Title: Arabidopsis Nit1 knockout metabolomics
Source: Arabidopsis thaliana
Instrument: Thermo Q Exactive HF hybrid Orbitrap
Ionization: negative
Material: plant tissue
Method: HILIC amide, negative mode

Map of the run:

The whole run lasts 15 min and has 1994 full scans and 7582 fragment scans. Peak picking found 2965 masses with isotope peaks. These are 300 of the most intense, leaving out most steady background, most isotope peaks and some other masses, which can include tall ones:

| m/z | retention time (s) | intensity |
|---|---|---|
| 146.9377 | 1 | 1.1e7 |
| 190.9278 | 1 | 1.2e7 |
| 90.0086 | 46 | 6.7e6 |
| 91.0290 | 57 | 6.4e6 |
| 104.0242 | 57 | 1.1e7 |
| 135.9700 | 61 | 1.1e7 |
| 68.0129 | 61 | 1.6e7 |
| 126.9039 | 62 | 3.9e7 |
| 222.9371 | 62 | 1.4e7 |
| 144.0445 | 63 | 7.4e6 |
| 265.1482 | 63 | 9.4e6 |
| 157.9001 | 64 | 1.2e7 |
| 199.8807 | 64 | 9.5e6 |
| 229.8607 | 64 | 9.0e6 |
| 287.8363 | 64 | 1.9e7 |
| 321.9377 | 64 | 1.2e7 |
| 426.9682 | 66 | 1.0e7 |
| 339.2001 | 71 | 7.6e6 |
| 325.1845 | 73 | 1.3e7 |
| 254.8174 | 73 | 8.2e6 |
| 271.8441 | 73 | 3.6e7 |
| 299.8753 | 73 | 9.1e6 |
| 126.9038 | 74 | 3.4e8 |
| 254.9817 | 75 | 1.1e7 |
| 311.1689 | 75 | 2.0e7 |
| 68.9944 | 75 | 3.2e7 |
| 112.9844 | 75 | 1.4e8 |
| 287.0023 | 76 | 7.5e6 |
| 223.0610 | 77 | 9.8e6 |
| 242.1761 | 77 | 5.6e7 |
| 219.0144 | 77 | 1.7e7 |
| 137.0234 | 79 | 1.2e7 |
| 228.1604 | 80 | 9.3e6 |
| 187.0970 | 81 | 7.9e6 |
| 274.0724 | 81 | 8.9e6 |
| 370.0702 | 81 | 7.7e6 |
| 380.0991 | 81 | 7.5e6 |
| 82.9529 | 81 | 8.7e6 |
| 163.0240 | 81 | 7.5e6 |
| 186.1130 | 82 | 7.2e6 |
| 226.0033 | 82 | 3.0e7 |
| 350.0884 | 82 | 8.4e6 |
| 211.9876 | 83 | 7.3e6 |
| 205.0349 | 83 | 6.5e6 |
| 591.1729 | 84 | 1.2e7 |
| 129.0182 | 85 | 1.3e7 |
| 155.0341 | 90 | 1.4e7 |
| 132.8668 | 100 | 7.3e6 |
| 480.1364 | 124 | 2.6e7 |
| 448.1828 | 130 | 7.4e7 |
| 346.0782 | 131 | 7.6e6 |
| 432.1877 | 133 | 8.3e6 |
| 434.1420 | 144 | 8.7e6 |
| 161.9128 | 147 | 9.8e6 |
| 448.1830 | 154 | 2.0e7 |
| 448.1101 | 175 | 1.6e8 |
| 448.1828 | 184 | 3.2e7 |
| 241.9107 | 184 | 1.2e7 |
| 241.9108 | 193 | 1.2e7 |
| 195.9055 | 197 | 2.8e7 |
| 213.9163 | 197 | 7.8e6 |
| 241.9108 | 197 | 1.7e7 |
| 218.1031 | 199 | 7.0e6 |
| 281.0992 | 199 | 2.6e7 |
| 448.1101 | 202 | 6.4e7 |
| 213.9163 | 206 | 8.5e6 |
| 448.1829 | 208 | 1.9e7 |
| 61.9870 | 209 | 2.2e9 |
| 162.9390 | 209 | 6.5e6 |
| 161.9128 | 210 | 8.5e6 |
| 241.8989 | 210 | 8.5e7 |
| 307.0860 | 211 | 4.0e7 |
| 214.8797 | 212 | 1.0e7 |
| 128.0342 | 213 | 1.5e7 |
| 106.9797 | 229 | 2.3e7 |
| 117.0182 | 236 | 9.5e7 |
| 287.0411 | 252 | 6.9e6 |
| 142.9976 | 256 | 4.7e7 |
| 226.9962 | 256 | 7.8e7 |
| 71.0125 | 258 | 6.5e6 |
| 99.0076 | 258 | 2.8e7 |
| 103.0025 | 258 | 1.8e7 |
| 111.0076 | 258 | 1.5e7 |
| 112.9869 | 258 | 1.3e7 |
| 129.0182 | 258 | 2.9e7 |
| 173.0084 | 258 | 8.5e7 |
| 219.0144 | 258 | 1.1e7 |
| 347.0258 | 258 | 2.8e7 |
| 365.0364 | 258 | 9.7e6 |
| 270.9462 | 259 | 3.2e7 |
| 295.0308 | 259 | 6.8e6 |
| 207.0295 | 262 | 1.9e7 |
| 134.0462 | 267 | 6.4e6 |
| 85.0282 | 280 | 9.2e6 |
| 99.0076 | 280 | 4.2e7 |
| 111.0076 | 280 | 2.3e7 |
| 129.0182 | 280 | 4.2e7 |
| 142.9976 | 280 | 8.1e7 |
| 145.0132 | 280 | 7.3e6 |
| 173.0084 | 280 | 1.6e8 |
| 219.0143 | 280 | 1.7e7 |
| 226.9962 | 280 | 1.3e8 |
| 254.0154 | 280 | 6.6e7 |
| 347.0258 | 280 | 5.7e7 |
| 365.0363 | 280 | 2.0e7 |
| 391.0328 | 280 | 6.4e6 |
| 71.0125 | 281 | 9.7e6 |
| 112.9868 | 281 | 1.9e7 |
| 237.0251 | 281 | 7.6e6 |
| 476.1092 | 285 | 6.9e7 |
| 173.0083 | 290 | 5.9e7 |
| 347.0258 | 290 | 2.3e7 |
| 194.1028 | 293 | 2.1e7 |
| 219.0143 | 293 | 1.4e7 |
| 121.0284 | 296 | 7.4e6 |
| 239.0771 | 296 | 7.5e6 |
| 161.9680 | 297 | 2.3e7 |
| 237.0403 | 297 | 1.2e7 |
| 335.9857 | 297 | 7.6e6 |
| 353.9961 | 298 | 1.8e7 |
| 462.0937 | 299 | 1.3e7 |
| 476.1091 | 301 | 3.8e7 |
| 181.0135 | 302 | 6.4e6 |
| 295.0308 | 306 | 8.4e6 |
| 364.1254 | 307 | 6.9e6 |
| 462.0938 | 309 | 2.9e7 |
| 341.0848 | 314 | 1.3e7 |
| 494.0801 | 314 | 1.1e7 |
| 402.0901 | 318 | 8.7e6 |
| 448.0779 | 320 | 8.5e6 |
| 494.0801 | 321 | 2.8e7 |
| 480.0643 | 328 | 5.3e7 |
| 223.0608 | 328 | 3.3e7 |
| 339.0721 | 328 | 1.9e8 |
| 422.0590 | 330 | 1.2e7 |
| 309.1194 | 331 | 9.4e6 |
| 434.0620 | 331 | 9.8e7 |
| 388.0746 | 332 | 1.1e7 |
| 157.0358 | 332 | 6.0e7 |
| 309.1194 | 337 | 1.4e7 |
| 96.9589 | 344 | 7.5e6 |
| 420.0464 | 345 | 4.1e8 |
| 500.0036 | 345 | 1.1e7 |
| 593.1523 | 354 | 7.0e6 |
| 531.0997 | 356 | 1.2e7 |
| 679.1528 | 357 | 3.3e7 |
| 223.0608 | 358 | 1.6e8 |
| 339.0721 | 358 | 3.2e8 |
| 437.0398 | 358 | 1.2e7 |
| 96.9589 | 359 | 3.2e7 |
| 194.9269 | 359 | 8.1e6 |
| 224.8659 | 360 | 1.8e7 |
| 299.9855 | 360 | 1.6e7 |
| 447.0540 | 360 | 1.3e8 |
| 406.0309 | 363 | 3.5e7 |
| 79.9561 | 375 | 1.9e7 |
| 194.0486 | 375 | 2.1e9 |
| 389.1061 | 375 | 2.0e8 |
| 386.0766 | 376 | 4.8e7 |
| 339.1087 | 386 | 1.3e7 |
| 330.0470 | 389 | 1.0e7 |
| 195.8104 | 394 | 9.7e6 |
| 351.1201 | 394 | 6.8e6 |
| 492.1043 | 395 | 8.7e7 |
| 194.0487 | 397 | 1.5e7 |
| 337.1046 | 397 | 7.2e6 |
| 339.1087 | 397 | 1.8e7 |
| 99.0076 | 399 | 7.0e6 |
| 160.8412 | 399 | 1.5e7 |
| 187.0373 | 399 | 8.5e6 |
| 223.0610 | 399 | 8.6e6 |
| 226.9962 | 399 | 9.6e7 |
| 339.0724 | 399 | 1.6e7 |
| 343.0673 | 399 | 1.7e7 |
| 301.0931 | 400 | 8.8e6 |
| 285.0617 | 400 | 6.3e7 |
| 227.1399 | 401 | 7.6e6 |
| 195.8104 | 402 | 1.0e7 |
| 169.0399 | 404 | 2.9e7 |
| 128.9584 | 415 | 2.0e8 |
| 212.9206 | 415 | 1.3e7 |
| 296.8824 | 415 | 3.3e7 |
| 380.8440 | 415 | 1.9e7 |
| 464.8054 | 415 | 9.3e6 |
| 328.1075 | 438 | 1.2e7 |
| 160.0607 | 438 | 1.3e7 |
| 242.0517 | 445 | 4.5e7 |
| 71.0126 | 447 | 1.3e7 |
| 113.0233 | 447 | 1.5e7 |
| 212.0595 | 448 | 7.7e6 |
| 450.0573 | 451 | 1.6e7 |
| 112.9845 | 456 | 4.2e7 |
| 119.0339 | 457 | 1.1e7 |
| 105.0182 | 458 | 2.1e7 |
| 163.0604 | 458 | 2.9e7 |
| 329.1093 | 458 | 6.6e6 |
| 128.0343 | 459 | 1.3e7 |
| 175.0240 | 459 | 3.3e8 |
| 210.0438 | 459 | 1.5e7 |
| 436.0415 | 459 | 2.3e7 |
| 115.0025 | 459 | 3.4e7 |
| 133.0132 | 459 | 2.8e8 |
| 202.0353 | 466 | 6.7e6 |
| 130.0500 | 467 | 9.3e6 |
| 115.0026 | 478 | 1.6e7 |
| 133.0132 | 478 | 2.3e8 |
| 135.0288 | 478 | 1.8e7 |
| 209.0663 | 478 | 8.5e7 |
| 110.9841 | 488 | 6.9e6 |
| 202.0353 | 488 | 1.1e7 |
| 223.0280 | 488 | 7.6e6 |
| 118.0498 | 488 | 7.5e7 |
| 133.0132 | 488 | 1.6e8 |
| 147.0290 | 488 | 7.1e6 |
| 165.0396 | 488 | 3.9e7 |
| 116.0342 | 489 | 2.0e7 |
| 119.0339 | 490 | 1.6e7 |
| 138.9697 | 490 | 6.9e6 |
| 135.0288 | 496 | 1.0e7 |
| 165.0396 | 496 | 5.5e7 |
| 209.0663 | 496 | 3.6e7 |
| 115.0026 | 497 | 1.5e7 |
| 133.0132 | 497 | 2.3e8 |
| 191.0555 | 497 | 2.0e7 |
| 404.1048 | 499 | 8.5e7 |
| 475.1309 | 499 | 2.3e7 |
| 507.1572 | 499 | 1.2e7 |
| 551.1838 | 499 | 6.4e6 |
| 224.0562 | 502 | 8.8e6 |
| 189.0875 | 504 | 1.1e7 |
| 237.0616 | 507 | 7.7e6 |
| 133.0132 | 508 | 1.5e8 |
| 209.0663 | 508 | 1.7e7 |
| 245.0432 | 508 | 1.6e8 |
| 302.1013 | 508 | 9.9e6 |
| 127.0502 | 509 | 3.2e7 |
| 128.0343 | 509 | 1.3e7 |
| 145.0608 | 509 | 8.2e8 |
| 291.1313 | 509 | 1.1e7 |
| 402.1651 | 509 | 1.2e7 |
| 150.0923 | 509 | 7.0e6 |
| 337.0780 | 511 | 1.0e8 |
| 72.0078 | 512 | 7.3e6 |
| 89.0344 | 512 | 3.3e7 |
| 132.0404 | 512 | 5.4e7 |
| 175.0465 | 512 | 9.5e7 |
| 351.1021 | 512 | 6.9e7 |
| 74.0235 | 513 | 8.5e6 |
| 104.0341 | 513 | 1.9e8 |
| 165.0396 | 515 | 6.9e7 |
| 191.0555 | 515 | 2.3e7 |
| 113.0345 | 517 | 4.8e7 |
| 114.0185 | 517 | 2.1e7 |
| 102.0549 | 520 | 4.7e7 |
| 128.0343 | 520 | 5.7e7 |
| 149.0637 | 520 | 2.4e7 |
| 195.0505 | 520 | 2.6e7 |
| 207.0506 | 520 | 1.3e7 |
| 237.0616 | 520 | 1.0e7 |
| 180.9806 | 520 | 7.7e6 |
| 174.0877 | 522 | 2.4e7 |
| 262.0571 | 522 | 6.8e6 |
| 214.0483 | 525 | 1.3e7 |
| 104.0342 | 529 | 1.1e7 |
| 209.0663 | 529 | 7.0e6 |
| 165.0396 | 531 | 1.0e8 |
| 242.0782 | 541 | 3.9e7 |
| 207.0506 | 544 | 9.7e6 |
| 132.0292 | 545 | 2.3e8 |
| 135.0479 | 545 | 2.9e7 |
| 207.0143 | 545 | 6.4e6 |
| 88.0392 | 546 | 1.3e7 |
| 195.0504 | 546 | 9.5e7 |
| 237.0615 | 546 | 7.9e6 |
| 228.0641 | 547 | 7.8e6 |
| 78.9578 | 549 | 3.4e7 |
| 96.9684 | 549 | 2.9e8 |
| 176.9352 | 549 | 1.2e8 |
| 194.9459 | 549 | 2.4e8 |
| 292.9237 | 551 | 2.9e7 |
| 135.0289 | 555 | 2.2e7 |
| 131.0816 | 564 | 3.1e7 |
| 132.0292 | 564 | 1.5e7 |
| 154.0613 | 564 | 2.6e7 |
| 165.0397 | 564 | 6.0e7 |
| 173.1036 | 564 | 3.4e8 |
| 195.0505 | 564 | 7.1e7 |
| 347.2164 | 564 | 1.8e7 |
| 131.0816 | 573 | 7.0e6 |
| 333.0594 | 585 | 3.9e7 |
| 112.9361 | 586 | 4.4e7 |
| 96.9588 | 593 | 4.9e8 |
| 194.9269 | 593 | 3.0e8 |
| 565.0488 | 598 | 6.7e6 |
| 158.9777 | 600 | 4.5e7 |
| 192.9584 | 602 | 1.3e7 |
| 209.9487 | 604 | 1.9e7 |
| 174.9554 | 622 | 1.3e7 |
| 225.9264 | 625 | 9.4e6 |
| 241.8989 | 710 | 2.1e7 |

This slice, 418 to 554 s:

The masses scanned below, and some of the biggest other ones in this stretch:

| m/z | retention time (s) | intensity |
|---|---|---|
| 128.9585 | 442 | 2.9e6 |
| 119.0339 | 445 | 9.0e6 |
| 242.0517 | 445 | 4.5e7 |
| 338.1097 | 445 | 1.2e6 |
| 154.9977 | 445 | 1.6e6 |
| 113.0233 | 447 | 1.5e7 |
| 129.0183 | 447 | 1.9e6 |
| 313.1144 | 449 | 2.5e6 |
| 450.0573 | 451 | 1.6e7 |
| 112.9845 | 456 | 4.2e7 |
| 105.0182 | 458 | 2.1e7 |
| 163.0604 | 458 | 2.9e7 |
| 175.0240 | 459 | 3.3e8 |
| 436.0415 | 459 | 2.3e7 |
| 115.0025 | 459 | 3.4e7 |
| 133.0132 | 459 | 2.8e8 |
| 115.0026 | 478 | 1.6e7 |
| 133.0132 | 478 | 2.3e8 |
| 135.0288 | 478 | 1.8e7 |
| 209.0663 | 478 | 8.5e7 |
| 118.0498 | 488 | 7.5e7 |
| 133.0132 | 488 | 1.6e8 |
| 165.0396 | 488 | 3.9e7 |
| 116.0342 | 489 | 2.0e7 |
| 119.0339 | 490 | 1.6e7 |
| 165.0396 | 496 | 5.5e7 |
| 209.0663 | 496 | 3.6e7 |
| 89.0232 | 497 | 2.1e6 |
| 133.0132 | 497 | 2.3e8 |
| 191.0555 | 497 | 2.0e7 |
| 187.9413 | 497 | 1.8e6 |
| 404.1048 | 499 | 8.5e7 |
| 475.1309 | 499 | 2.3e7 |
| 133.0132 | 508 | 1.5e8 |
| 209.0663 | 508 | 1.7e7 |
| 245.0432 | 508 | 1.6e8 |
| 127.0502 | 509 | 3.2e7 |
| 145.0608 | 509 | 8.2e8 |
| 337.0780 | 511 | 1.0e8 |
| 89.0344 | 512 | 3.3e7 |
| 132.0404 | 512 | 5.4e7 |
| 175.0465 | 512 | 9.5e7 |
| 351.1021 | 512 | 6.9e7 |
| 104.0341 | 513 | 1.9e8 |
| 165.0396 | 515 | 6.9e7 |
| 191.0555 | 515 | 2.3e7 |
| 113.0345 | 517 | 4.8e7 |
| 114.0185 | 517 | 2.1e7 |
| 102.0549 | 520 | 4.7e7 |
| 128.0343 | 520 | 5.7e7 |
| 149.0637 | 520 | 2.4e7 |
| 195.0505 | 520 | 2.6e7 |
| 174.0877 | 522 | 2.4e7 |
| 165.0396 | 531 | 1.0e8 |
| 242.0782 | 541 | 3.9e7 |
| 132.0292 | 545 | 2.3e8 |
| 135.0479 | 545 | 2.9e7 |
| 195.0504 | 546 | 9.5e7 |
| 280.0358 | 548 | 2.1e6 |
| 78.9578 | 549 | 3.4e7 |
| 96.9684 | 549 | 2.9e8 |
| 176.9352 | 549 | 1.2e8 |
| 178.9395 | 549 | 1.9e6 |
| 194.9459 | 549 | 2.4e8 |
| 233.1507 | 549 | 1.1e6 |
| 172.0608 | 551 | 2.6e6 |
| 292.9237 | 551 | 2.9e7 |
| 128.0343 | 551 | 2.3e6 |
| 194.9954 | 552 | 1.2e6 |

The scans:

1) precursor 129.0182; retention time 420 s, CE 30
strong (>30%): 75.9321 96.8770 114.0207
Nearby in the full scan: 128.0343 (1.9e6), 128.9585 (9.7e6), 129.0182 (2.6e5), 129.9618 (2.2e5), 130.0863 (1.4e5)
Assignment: Composition C5H5O4-; not identified further. A better scan would help confirm this. Much of the strong signal is not assigned to this ion. The spectrum may be mixed.

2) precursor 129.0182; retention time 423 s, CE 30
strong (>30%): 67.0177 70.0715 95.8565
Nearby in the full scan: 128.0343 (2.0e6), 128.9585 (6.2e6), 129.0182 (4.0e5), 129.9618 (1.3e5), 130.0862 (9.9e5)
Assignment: Composition C5H5O4-; not identified further. A better scan would help confirm this. Confidence 0.98. The spectrum may be mixed.
Annotated peaks: m/z 67.0177 C4H3O-

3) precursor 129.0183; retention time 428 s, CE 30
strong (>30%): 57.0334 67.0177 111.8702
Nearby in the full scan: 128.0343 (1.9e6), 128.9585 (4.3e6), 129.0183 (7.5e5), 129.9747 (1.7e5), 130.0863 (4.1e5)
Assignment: Best ion formula, uncertain: C5H5O4-. Confidence 0.51. The spectrum may be mixed.
Annotated peaks: m/z 57.0334 C3H5O- | m/z 67.0177 C4H3O-

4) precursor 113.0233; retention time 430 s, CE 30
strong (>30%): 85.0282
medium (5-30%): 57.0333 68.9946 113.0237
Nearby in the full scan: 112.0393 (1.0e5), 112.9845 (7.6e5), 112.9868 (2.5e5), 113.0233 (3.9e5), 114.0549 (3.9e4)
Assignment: C5H5O3-; most likely C5H6O3 as [M-H]-. No structure assigned. Confidence 0.88. The spectrum may be mixed.
Possible structures for C5H6O3 [M-H]- (probability): CC1=C(O)C(=O)CO1: 0.39 | 2-methyloxolane-3,4-dione, CC1OCC(=O)C1=O: 0.06 | 3-hydroxy-2H-pyran-5-one, O=C1C=C(O)COC1: 0.04 | not listed: 0.51
Annotated peaks: m/z 57.0333 C3H5O- | m/z 85.0282 C4H5O2- | m/z 113.0237 C5H5O3- precursor

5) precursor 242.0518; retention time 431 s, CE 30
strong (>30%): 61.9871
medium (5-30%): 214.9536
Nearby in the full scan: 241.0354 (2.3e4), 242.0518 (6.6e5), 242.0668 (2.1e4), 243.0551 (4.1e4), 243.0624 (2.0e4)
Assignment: Best ion formula, uncertain: C6H12NO9-. A better scan would help confirm this. Confidence 0.74.

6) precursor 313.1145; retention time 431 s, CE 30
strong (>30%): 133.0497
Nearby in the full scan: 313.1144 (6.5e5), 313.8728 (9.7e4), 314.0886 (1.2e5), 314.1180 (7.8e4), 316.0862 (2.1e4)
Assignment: Best ion formula, uncertain: C11H21O10-. Confidence 0.52.
Annotated peaks: m/z 133.0497 C5H9O4-

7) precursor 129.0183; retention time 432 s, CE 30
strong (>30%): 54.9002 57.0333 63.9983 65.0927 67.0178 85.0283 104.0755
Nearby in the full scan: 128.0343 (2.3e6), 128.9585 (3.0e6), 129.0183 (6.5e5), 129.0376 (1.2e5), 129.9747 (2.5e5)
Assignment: Composition C5H5O4-; not identified further. A better scan would help confirm this. Confidence 0.97. The spectrum may be mixed.
Annotated peaks: m/z 57.0333 C3H5O- | m/z 67.0178 C4H3O- | m/z 85.0283 C4H5O2-

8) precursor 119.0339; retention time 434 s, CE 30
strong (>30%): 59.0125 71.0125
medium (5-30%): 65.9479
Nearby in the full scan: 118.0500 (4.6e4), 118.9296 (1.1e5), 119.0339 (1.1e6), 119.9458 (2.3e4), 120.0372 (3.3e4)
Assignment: Composition C4H7O4-; not identified further. A better scan would help confirm this. Confidence 0.90.
Annotated peaks: m/z 59.0125 C2H3O2- | m/z 71.0125 C3H3O2-

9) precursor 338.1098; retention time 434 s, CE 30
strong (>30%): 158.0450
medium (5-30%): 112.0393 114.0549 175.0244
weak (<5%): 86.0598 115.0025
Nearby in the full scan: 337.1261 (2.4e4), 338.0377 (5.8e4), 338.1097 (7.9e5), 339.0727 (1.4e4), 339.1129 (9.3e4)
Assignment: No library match. Formula candidates: C12H20NO10- 0.90. The first would be C12H21NO10 as [M-H]-. Assuming C12H20NO10-: peaks explained: 175.0244 C6H7O6-, 158.0450 C6H8NO4-, 114.0549 C5H8NO2-, 112.0393 C5H6NO2-. Losses from the precursor: C6H12O6 to 158.0450.

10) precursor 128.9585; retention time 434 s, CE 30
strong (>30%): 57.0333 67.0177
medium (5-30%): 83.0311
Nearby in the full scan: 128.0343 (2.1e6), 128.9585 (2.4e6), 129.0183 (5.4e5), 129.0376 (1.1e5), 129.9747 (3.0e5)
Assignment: Best ion formula, uncertain: C3HN2S2-. Much of the strong signal is not assigned to this ion.

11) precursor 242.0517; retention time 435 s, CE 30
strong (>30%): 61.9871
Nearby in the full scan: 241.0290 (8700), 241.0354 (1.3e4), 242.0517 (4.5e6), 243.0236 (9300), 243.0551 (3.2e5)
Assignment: Best ion formula, uncertain: C6H12NO9-. A better scan would help confirm this. Confidence 0.74.

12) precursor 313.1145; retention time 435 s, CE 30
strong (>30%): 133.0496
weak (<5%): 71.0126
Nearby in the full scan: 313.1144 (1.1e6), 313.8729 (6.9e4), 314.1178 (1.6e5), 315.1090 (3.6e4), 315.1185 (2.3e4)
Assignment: Best ion formula, uncertain: C11H21O10-. Confidence 0.81.
Annotated peaks: m/z 133.0496 C5H9O4-

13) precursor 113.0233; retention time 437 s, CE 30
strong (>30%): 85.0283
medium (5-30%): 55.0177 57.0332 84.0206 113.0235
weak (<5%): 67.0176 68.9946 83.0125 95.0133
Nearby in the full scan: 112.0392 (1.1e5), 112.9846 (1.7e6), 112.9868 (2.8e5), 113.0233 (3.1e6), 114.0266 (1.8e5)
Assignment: C5H5O3-; most likely C5H6O3 as [M-H]-. No structure assigned. Confidence 0.88.
Possible structures for C5H6O3 [M-H]- (probability): CC1=C(O)C(=O)CO1: 0.39 | 2-methyloxolane-3,4-dione, CC1OCC(=O)C1=O: 0.06 | 3-hydroxy-2H-pyran-5-one, O=C1C=C(O)COC1: 0.04 | not listed: 0.51
Annotated peaks: m/z 55.0177 C3H3O- | m/z 57.0332 C3H5O- | m/z 83.0125 C4H3O2- | m/z 85.0283 C4H5O2- | m/z 113.0235 C5H5O3- precursor

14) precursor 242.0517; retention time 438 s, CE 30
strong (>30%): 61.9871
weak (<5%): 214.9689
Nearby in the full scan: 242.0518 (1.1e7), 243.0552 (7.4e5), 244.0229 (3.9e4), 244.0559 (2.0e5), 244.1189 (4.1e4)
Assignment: Best ion formula, uncertain: C6H12NO9-. A better scan would help confirm this. Confidence 0.74.

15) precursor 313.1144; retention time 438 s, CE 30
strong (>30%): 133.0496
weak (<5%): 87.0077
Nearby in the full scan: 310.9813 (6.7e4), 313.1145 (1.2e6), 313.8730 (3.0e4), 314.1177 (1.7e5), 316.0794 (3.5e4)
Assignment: Best ion formula, uncertain: C11H21O10-. Confidence 0.81.
Annotated peaks: m/z 133.0496 C5H9O4-

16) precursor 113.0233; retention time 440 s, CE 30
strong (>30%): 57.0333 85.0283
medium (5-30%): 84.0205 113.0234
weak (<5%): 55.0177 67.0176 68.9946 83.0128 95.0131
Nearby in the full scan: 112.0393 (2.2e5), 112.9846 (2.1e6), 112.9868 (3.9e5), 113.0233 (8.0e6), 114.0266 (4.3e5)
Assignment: C5H5O3-; most likely C5H6O3 as [M-H]-. No structure assigned. Confidence 0.88.
Possible structures for C5H6O3 [M-H]- (probability): CC1=C(O)C(=O)CO1: 0.39 | 2-methyloxolane-3,4-dione, CC1OCC(=O)C1=O: 0.06 | 3-hydroxy-2H-pyran-5-one, O=C1C=C(O)COC1: 0.04 | not listed: 0.51
Annotated peaks: m/z 55.0177 C3H3O- | m/z 57.0333 C3H5O- | m/z 85.0283 C4H5O2- | m/z 113.0234 C5H5O3- precursor

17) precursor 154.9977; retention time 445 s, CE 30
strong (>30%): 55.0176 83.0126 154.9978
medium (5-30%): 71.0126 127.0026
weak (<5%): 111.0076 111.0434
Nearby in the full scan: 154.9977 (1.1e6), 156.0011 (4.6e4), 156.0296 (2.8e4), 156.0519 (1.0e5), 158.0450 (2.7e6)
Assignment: C6H3O5-; most likely C6H4O5 as [M-H]-. No structure assigned. A better scan would help confirm this. Confidence 0.89.
Annotated peaks: m/z 55.0176 C3H3O- | m/z 71.0126 C3H3O2- | m/z 83.0126 C4H3O2- | m/z 127.0026 C5H3O4- | m/z 154.9978 C6H3O5- precursor

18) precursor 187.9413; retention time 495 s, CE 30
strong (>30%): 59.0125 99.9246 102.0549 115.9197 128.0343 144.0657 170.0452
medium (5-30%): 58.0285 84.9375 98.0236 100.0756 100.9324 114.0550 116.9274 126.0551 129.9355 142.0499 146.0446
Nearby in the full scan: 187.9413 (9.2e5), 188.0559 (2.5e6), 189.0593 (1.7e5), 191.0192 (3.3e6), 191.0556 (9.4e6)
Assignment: Reads as inorganic or metal-containing ion. A better scan would help confirm this. Confidence 0.78. The spectrum may be mixed.

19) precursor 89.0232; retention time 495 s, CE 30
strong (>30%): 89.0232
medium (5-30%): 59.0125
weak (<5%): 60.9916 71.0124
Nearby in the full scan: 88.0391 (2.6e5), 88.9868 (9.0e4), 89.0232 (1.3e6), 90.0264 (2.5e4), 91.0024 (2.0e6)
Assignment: C3H5O3-; most likely C3H6O3 as [M-H]-. No structure assigned. Confidence 0.82.
Possible structures for C3H6O3 [M-H]- (probability): oxetane-2,2-diol, OC1(O)CCO1: 0.09 | cyclopropane-1,1,2-triol, OC1CC1(O)O: 0.09 | 3-(hydroxymethyl)oxiran-2-ol, OCC1OC1O: 0.05 | not listed: 0.77
Annotated peaks: m/z 59.0125 C2H3O2- | m/z 60.9916 CHO3- | m/z 71.0124 C3H3O2- | m/z 89.0232 C3H5O3- precursor

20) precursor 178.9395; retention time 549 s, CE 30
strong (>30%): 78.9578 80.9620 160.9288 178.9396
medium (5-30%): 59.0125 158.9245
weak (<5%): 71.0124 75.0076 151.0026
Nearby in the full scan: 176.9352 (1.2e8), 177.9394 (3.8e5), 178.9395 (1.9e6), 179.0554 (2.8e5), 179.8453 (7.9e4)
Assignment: Reads as inorganic or metal-containing ion. Confidence 0.80.

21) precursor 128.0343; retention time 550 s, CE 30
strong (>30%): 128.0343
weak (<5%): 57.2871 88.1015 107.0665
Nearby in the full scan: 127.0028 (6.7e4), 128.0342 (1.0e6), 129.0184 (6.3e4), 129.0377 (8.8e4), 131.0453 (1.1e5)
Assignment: Composition C5H6NO3-; not identified further. A better scan would help confirm this.

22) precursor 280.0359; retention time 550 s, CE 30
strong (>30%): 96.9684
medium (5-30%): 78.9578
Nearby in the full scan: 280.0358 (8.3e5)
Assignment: Reads as inorganic or metal-containing ion. A better scan would help confirm this. Confidence 0.78.

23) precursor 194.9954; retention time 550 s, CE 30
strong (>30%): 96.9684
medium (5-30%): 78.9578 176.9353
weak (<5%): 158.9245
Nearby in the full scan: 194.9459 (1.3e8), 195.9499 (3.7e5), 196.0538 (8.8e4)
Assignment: Reads as inorganic or metal-containing ion. Confidence 0.80. The spectrum may be mixed.

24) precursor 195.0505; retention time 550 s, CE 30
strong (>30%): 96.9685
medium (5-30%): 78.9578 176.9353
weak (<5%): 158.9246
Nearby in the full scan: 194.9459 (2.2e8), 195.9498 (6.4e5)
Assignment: Best ion formula, uncertain: C6H11O7-. Much of the strong signal is not assigned to this ion. The spectrum may be mixed.

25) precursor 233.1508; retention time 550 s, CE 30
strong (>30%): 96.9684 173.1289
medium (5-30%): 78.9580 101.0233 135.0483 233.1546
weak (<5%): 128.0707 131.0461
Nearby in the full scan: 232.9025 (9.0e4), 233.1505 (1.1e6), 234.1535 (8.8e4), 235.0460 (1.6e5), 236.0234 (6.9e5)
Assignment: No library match. Formula: undetermined. Losses from the precursor: C2H4O2 to 173.1289. By mass alone: 101.0233 C4H5O3-.

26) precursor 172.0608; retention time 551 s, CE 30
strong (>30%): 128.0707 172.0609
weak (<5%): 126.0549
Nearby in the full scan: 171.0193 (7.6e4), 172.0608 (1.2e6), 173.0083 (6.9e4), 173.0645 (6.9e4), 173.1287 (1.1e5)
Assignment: C7H10NO4-; most likely C7H11NO4 as [M-H]-. No structure assigned. A better scan would help confirm this. Confidence 0.71.
Annotated peaks: m/z 128.0707 C6H10NO2- | m/z 172.0609 C7H10NO4- precursor

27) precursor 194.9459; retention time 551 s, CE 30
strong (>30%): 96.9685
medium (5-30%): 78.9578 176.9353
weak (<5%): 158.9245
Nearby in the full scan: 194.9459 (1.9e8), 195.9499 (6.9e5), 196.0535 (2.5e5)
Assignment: Reads as inorganic or metal-containing ion. Confidence 0.80.

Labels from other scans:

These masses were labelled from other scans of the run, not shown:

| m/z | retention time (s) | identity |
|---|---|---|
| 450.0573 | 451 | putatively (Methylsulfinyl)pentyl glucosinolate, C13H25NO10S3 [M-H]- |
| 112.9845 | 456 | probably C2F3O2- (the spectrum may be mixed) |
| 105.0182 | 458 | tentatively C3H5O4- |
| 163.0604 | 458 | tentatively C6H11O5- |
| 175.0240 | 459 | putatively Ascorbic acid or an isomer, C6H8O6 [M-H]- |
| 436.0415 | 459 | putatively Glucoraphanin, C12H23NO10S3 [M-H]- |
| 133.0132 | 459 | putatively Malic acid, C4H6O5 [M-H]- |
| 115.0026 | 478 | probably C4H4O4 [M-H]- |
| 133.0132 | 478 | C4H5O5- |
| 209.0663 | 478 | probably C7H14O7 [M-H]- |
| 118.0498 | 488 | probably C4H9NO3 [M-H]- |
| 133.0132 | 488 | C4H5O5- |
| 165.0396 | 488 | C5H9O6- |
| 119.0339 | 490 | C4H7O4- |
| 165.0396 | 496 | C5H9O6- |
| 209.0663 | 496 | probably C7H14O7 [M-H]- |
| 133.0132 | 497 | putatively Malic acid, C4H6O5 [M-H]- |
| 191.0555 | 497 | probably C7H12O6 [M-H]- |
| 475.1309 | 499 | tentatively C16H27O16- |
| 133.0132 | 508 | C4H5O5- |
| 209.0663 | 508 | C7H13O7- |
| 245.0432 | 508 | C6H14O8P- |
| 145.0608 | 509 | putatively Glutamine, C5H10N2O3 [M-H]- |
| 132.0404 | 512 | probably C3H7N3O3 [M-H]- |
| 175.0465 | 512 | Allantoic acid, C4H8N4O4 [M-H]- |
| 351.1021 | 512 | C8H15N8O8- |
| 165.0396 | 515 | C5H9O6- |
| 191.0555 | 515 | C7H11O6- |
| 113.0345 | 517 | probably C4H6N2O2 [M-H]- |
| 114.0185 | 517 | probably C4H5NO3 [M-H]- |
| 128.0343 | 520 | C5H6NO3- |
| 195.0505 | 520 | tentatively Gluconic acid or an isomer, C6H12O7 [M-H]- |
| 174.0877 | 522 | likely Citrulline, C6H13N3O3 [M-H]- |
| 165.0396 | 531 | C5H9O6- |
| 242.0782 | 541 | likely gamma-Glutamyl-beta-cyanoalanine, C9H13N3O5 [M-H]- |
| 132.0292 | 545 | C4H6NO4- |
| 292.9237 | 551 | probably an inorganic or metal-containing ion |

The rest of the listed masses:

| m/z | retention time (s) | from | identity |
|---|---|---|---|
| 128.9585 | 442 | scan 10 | tentatively C3HN2S2- (the spectrum may be mixed) |
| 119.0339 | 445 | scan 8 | probably C4H7O4- |
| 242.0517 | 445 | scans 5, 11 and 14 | tentatively C6H12NO9- |
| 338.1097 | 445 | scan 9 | no label |
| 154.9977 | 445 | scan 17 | probably C6H4O5 [M-H]- |
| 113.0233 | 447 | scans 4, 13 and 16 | probably C5H6O3 [M-H]- (the spectrum may be mixed) |
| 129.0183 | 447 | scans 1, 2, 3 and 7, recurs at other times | probably C5H5O4- (the spectrum may be mixed) (perhaps background, or a peak's tail) |
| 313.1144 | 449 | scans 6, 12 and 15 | tentatively C11H21O10- |
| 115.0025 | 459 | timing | probably [M-H-H2O]- of the molecule that gives 133.0132 (putatively Malic acid) |
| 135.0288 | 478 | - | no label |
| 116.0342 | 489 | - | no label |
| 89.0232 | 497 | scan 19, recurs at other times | probably C3H6O3 [M-H]- (perhaps background, or a peak's tail) |
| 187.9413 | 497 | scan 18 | probably an inorganic or metal-containing ion |
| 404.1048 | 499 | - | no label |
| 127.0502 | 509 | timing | probably [M-H-H2O]- of the molecule that gives 145.0608 (putatively Glutamine) |
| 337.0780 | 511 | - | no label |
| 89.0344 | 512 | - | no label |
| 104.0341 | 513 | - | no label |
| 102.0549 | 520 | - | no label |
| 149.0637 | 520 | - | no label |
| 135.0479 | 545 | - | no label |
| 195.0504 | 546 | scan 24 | tentatively C6H11O7- (the spectrum may be mixed) |
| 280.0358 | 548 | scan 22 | probably an inorganic or metal-containing ion |
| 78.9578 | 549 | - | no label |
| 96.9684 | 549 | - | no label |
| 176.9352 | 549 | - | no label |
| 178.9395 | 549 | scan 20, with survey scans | probably an isotope peak of 176.9352 |
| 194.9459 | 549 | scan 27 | probably an inorganic or metal-containing ion |
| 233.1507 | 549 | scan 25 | no label |
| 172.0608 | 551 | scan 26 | probably C7H11NO4 [M-H]- |
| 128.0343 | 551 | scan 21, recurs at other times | probably C5H6NO3- (perhaps background, or a peak's tail) |
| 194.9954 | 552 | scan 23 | probably an inorganic or metal-containing ion |

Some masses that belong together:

- At 459 s, 2 masses probably come from one molecule, putatively Malic acid (C4H6O5): 133.0132 [M-H]- and 115.0025 [M-H-H2O]-.
- At 509 s, 2 masses probably come from one molecule, putatively Glutamine (C5H10N2O3): 145.0608 [M-H]- and 127.0502 [M-H-H2O]-.